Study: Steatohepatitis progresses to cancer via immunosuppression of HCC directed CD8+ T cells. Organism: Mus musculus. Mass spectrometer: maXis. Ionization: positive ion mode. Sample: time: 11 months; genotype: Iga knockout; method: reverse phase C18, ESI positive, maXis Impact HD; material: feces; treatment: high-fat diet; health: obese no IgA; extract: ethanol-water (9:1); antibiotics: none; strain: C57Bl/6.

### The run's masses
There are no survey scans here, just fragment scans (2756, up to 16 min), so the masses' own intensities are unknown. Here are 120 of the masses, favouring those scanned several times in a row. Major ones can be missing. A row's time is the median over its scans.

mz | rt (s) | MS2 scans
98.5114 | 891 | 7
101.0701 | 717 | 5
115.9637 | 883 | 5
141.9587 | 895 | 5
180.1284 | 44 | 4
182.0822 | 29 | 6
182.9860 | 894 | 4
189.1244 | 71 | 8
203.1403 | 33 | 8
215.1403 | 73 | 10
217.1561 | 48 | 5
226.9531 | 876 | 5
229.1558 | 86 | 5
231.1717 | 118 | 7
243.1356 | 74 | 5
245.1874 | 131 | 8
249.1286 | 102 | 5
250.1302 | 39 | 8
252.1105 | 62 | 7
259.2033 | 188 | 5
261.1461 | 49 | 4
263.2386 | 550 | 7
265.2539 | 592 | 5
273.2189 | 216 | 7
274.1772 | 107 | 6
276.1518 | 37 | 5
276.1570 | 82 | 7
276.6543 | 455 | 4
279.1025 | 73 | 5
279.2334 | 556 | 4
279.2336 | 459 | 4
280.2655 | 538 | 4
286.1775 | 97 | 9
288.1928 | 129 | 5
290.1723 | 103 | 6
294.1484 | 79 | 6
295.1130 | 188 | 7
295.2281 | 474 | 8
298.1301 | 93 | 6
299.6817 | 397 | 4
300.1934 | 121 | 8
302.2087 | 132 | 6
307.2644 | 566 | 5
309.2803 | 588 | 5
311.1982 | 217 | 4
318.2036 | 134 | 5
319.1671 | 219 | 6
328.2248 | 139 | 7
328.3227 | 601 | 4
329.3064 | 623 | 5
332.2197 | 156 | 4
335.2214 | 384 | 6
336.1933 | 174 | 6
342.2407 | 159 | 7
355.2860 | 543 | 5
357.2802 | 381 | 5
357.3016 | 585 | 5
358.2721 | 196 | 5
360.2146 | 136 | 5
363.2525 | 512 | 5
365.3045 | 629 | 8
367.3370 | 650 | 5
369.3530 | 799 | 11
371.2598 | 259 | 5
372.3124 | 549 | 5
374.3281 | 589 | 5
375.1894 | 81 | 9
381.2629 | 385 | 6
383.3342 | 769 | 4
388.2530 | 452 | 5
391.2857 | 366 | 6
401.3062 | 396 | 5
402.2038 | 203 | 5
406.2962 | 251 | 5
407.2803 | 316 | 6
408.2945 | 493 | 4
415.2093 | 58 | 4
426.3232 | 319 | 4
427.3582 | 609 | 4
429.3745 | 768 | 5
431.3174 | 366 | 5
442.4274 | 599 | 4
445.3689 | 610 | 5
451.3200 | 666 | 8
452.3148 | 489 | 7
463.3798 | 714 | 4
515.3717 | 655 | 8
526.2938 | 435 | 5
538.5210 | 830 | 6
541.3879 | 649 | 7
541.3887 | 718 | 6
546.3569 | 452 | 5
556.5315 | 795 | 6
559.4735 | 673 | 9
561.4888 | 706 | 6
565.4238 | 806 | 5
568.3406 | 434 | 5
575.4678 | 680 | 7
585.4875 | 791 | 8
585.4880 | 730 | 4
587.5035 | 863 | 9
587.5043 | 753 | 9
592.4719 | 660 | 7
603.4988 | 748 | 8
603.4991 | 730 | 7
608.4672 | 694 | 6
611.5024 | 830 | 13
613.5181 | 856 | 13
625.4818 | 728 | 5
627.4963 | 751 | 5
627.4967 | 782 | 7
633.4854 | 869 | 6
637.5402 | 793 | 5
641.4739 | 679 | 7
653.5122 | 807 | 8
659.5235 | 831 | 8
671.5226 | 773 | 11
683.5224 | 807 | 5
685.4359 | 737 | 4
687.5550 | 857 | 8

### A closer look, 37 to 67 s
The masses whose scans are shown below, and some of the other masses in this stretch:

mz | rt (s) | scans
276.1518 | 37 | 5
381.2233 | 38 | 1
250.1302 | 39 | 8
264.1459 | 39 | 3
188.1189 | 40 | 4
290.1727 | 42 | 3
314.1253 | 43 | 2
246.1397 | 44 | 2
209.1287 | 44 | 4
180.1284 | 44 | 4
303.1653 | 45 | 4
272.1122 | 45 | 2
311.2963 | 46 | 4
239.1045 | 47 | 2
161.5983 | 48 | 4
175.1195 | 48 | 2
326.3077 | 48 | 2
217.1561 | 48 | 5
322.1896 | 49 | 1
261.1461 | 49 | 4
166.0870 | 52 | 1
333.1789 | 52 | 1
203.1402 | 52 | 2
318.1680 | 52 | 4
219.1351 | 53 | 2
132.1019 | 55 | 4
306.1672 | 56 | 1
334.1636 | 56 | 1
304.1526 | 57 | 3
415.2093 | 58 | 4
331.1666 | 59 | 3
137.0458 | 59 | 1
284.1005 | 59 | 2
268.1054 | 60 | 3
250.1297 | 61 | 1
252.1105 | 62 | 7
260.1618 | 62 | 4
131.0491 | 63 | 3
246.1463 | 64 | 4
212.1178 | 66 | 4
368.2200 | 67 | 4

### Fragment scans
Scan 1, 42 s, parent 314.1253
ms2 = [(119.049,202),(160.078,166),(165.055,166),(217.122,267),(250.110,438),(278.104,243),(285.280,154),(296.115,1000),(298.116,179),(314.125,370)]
Tentative composition C15H16N5O3+. Estimated probability 0.53.
Ranked candidates for C15H15N5O3 [M+H]+: 0.22 Cc1ccc2nc(NC3=NC(=O)C(CC(=O)O)N3)nc(C)c2c1; 0.78 none of these
Peak assignments: 314.125 C15H16N5O3+ (precursor); 296.115 C15H14N5O2+ loss of H2O; 278.104 C15H12N5O+ loss of 2 H2O; 250.110 C14H12N5+ loss of CH2O2 + H2O; 217.122 C12H15N3O+•; 165.055 C9H9O3+; 119.049 C8H7O+

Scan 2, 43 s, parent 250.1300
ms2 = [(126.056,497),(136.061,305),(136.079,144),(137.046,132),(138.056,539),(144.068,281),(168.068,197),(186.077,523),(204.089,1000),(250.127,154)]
The ion is C10H20NO6+. This scan alone may not settle the call.

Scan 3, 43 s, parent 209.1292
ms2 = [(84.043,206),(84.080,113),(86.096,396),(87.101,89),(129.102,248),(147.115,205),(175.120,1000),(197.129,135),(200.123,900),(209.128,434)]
Tentative composition C11H17N2O2+. This ion alone may not settle the call. Some main peaks are unassigned, so the spectrum may be mixed.

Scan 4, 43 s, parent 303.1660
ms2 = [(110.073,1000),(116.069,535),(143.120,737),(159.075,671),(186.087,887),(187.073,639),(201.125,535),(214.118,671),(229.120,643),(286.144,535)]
Tentative composition C12H23N4O5+. This spectrum alone may not be enough to confirm it.

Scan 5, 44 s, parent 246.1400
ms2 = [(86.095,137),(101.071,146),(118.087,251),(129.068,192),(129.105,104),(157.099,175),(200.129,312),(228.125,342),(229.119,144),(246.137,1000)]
Fragments with one fitting formula: 101.071 C4H9N2O+, 86.095 C5H12N+.

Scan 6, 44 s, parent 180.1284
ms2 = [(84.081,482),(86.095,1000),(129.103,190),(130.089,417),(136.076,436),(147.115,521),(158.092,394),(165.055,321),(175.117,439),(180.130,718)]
No confident match or formula.

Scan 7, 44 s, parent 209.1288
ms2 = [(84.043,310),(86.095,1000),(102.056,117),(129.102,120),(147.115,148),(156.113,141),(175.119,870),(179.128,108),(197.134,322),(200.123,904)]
Tentative composition C11H17N2O2+. This ion alone may not settle the call. Some main peaks are unassigned, so the spectrum may be mixed.

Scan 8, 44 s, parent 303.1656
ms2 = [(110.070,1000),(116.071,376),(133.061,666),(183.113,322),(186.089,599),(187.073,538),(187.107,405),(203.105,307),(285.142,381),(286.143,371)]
Tentative composition C12H23N4O5+. This spectrum alone may not be enough to confirm it. Estimated probability 0.53.
Peak assignments: 203.105 C11H13N3O+•; 187.107 C8H15N2O3+; 187.073 C7H11N2O4+; 183.113 C9H15N2O2+; 133.061 C4H9N2O3+; 116.071 C5H10NO2+

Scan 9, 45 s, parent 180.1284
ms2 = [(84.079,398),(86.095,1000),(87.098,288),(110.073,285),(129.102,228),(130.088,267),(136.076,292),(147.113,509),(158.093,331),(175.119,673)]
Fragments with one fitting formula: 136.076 C8H10NO+.

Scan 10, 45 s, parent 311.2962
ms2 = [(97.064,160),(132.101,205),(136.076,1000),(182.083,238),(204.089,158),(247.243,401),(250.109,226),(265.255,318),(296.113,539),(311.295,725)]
The ion is C20H39O2+.

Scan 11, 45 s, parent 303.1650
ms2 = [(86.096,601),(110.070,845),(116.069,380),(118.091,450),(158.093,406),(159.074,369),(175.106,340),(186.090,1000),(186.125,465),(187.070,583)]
Fragments with one fitting formula: 86.096 C5H12N+. Ranked ion formulas (unconfirmed): C16H23N4S+, score 0.23.

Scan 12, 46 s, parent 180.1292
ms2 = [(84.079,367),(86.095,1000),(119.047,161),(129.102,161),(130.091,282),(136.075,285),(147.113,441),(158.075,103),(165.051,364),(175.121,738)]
No annotation.

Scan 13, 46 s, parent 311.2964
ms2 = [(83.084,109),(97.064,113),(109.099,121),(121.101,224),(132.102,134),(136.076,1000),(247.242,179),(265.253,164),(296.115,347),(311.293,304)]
Tentative composition C20H39O2+. Some main peaks are unassigned, so the spectrum may be mixed.

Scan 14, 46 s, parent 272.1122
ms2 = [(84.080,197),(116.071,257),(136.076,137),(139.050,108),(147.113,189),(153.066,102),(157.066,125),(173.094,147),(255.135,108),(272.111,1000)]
Tentative composition C10H19NNaO6+. This ion alone may not settle the call.

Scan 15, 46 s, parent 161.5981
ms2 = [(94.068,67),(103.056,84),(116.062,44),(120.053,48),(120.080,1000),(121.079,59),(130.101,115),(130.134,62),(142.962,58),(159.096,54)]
Unknown.

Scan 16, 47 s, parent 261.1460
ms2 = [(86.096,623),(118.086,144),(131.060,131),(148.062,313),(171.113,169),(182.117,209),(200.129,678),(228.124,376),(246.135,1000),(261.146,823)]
Ion C11H21N2O5+, likely [M+H]+ of C11H20N2O5; structure open. Estimated probability 0.84.
Peak assignments: 261.146 C11H21N2O5+ (precursor); 200.129 C10H18NO3+ loss of CH3NO2; 182.117 C10H16NO2+ loss of CH5NO3; 171.113 C8H15N2O2+ loss of C3H6O3; 131.060 C8H7N2+; 118.086 C5H12NO2+; 86.096 C5H12N+

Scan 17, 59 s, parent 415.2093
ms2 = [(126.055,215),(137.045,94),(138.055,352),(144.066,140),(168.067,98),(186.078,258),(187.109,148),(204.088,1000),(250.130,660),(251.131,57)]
Fragments with one fitting formula: 144.066 C6H10NO3+, 138.055 C7H8NO2+, 126.055 C6H8NO2+. Ranked ion formulas (unconfirmed): C19H31N2O8+, score 0.23.

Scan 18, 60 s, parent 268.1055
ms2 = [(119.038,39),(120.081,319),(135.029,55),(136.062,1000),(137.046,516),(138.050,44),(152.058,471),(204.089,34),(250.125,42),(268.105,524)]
Likely Adenosine, Nc1ncnc2c1ncn2C1OC(CO)C(O)C1O (C10H13N5O4, [M+H]+). Estimated probability 0.82. Likely class: Purine nucleosides.
Ranked candidates for C10H13N5O4 [M+H]+: 0.82 Adenosine, Nc1ncnc2c1ncn2C1OC(CO)C(O)C1O; 0.18 none of these
Peak assignments: 268.105 C10H14N5O4+ (precursor); 137.046 C5H5N4O+; 136.062 C5H6N5+ protonated adenine; 120.081 C8H10N+

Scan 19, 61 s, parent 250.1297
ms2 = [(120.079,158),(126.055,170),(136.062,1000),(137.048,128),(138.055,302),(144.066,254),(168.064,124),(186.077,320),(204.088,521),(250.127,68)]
The ion is C10H20NO6+. Estimated probability 0.95. Likely class: Organooxygen compounds.
Peak assignments: 250.127 C10H20NO6+ (precursor); 204.088 C8H14NO5+ loss of C2H6O; 186.077 C8H12NO4+; 168.064 C8H10NO3+; 144.066 C6H10NO3+; 138.055 C7H8NO2+; 137.048 C7H7NO2+•; 126.055 C6H8NO2+

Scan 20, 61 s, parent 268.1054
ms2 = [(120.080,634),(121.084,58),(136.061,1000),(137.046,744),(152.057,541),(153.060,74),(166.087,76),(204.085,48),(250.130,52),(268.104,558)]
Likely Adenosine, Nc1ncnc2c1ncn2C1OC(CO)C(O)C1O (C10H13N5O4, [M+H]+). Estimated probability 0.81.
Ranked candidates for C10H13N5O4 [M+H]+: 0.81 Adenosine, Nc1ncnc2c1ncn2C1OC(CO)C(O)C1O; 0.19 none of these
Peak assignments: 268.104 C10H14N5O4+ (precursor); 152.057 C5H6N5O+; 137.046 C5H5N4O+; 136.061 C5H6N5+ protonated adenine; 120.080 C8H10N+

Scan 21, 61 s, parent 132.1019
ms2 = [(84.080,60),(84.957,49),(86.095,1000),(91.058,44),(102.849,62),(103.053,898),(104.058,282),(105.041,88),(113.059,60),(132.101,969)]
The ion is C6H14NO2+. This scan alone may not settle the call.

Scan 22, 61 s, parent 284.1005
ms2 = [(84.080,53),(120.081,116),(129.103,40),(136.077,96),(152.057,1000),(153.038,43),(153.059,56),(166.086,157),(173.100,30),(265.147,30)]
Likely Guanosine, Nc1nc2c(ncn2C2OC(CO)C(O)C2O)c(=O)[nH]1 or a close isomer (C10H13N5O5, [M+H]+). Estimated probability 0.82.
Ranked candidates for C10H13N5O5 [M+H]+: 0.20 Guanosine, Nc1nc2c(ncn2C2OC(CO)C(O)C2O)c(=O)[nH]1; 0.08 Crotonoside, Nc1nc(O)nc2c1ncn2C1OC(CO)C(O)C1O; 0.72 none of these
Peak assignments: 152.057 C5H6N5O+; 120.081 C8H10N+

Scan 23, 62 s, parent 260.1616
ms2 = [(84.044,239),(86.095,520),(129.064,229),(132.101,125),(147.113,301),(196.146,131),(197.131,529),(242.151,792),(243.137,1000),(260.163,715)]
Losses from the precursor: H2O to 242.151, CH2O2 + H2O to 196.146. Fragments with one fitting formula: 147.113 C6H15N2O2+, 84.044 C4H6NO+.

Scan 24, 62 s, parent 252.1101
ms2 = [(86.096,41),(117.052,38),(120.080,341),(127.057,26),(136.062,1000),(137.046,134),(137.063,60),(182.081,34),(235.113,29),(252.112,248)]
[M+H]+ of C10H13N5O3; best candidate, uncertain: Deoxyadenosine, Nc1ncnc2c1ncn2C1CC(O)C(CO)O1. Estimated probability 0.56.
Ranked candidates for C10H13N5O3 [M+H]+: 0.56 Deoxyadenosine, Nc1ncnc2c1ncn2C1CC(O)C(CO)O1; 0.04 5'-deoxyadenosine, CC1OC(n2cnc3c(N)ncnc32)C(O)C1O; 0.04 cordycepin, Nc1ncnc2c1ncn2C1OC(CO)CC1O; 0.36 none of these
Peak assignments: 252.112 C10H14N5O3+ (precursor); 137.046 C5H5N4O+; 136.062 C5H6N5+; 120.080 C8H10N+

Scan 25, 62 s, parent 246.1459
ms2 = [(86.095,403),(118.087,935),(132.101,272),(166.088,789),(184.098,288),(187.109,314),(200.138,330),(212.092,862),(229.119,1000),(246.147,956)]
Losses from the precursor: NH3 to 229.119. Ranked ion formulas (unconfirmed): C10H20N3O4+, score 0.96. The first would be C10H19N3O4 as [M+H]+. Assuming C10H20N3O4+: fragments: 229.119 C10H17N2O4+, 200.138 C9H18N3O2+, 187.109 C8H15N2O3+, 132.101 C6H14NO2+, 118.087 C5H12NO2+.

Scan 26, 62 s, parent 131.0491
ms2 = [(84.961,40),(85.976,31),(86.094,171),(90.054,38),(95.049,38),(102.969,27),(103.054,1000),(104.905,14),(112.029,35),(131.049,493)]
Losses from the precursor: CO to 103.054. Fragments with one fitting formula: 103.054 C8H7+.

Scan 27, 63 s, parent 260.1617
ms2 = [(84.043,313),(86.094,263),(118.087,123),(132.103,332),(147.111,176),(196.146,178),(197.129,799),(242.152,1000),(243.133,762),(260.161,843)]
The ion is C11H22N3O4+. This scan alone may not settle the call. Estimated probability 0.95.
Ranked candidates for C11H21N3O4 [M+H]+: 0.05 Gln-Leu, CC(C)CC(NC(=O)C(N)CCC(N)=O)C(=O)O; 0.05 Leucyl-Gamma-glutamate, CC(C)CC(N)C(=O)NC(=O)CCC(N)C(=O)O; 0.03 leucyl-glutamine, CC(C)CC(N)C(=O)NC(CCC(N)=O)C(=O)O; 0.03 CC(C)CC(NC(=O)CCC(N)C(N)=O)C(=O)O (in silico); 0.84 none of these
Peak assignments: 260.161 C11H22N3O4+ (precursor); 243.133 C11H19N2O4+ loss of NH3; 197.129 C10H17N2O2+ loss of CH5NO2; 132.103 C6H14NO2+; 118.087 C5H12NO2+

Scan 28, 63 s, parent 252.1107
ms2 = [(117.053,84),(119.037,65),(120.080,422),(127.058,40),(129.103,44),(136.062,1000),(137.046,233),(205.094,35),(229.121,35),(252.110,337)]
[M+H]+ of C10H13N5O3; best candidate, uncertain: Deoxyadenosine, Nc1ncnc2c1ncn2C1CC(O)C(CO)O1. Estimated probability 0.55.
Ranked candidates for C10H13N5O3 [M+H]+: 0.55 Deoxyadenosine, Nc1ncnc2c1ncn2C1CC(O)C(CO)O1; 0.04 5'-deoxyadenosine, CC1OC(n2cnc3c(N)ncnc32)C(O)C1O; 0.04 cordycepin, Nc1ncnc2c1ncn2C1OC(CO)CC1O; 0.37 none of these
Peak assignments: 252.110 C10H14N5O3+ (precursor); 137.046 C5H5N4O+; 136.062 C5H6N5+; 120.080 C8H10N+

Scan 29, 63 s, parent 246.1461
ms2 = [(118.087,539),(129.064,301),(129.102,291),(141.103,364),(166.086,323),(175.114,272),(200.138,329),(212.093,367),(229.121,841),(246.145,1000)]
The ion is C10H20N3O4+. This scan alone may not settle the call.

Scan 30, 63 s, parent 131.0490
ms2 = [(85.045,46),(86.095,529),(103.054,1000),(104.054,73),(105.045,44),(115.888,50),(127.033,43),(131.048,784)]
Losses from the precursor: CO to 103.054. Fragments with one fitting formula: 103.054 C8H7+.

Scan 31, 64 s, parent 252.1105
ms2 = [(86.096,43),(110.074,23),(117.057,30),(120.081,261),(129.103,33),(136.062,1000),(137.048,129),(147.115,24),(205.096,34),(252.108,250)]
[M+H]+ of C10H13N5O3; best candidate, uncertain: Deoxyadenosine, Nc1ncnc2c1ncn2C1CC(O)C(CO)O1. Estimated probability 0.57.
Ranked candidates for C10H13N5O3 [M+H]+: 0.57 Deoxyadenosine, Nc1ncnc2c1ncn2C1CC(O)C(CO)O1; 0.04 5'-deoxyadenosine, CC1OC(n2cnc3c(N)ncnc32)C(O)C1O; 0.04 cordycepin, Nc1ncnc2c1ncn2C1OC(CO)CC1O; 0.35 none of these
Peak assignments: 252.108 C10H14N5O3+ (precursor); 137.048 C7H7NO2+•; 136.062 C5H6N5+; 120.081 C8H10N+

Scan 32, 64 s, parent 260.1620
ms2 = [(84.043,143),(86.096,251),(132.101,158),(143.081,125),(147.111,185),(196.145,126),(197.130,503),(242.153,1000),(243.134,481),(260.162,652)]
The ion is C11H22N3O4+. This scan alone may not settle the call.

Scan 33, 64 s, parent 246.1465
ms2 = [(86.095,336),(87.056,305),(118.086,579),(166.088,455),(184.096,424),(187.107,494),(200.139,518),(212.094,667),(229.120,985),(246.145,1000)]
The ion is C10H20N3O4+. This scan alone may not settle the call.

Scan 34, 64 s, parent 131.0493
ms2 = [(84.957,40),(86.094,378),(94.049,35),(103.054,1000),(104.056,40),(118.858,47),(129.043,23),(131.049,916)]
Losses from the precursor: CO to 103.054. Fragments with one fitting formula: 103.054 C8H7+.

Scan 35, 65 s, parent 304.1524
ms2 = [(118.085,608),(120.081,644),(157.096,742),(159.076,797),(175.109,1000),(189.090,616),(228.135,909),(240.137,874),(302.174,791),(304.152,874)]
Tentative composition C12H22N3O6+. This scan alone may not settle the call. Estimated probability 0.76.
Peak assignments: 304.152 C12H22N3O6+ (precursor); 228.135 C10H18N3O3+ loss of C2H4O3; 189.090 C10H11N3O+•; 175.109 C10H13N3+•; 159.076 C6H11N2O3+; 157.096 C7H13N2O2+; 120.081 C8H10N+; 118.085 C5H12NO2+

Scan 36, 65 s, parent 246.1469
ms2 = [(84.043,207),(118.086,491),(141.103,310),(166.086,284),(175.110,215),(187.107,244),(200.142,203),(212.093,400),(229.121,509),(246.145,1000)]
The ion is C10H20N3O4+. This scan alone may not settle the call.

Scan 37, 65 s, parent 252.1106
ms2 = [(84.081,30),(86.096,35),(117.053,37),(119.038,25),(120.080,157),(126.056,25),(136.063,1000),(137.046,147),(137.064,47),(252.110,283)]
[M+H]+ of C10H13N5O3; best candidate, uncertain: Deoxyadenosine, Nc1ncnc2c1ncn2C1CC(O)C(CO)O1. Estimated probability 0.58.
Ranked candidates for C10H13N5O3 [M+H]+: 0.58 Deoxyadenosine, Nc1ncnc2c1ncn2C1CC(O)C(CO)O1; 0.04 5'-deoxyadenosine, CC1OC(n2cnc3c(N)ncnc32)C(O)C1O; 0.04 cordycepin, Nc1ncnc2c1ncn2C1OC(CO)CC1O; 0.34 none of these
Peak assignments: 252.110 C10H14N5O3+ (precursor); 137.046 C5H5N4O+; 136.063 C5H6N5+; 120.080 C8H10N+

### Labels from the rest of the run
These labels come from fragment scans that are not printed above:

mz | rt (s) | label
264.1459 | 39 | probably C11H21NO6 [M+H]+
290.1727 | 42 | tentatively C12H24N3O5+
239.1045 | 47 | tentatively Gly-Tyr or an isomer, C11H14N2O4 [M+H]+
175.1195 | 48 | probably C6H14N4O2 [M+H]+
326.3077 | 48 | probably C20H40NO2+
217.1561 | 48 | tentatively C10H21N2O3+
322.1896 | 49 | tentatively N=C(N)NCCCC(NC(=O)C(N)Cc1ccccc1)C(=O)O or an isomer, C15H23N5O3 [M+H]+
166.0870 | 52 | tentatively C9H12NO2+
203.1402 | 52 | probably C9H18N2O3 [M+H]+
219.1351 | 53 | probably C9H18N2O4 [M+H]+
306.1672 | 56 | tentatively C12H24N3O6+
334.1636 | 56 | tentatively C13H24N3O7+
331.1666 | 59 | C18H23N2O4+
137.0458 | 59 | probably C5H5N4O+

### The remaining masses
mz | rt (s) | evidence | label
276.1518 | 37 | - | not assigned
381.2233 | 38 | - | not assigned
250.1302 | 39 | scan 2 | probably C10H20NO6+
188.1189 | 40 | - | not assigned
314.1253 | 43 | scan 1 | tentatively C15H16N5O3+
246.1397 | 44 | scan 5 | not assigned
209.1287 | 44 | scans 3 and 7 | tentatively C11H17N2O2+ (the spectrum may be mixed)
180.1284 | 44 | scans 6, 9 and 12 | not assigned
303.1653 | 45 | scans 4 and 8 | tentatively C12H23N4O5+
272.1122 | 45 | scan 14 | tentatively C10H19NNaO6+
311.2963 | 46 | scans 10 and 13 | probably C20H39O2+
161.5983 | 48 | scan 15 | not assigned
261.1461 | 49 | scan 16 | probably C11H20N2O5 [M+H]+
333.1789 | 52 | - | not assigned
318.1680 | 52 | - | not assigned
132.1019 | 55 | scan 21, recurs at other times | probably C6H14NO2+ (perhaps background, or a peak's tail)
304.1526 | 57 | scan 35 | tentatively C12H22N3O6+
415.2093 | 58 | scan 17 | not assigned
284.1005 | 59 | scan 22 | likely Guanosine or an isomer, C10H13N5O5 [M+H]+
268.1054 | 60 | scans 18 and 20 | likely Adenosine, C10H13N5O4 [M+H]+
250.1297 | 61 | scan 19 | C10H20NO6+
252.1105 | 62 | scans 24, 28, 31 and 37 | tentatively Deoxyadenosine, C10H13N5O3 [M+H]+
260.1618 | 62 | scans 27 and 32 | probably C11H22N3O4+
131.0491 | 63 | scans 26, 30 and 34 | not assigned
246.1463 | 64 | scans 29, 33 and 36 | probably C10H20N3O4+
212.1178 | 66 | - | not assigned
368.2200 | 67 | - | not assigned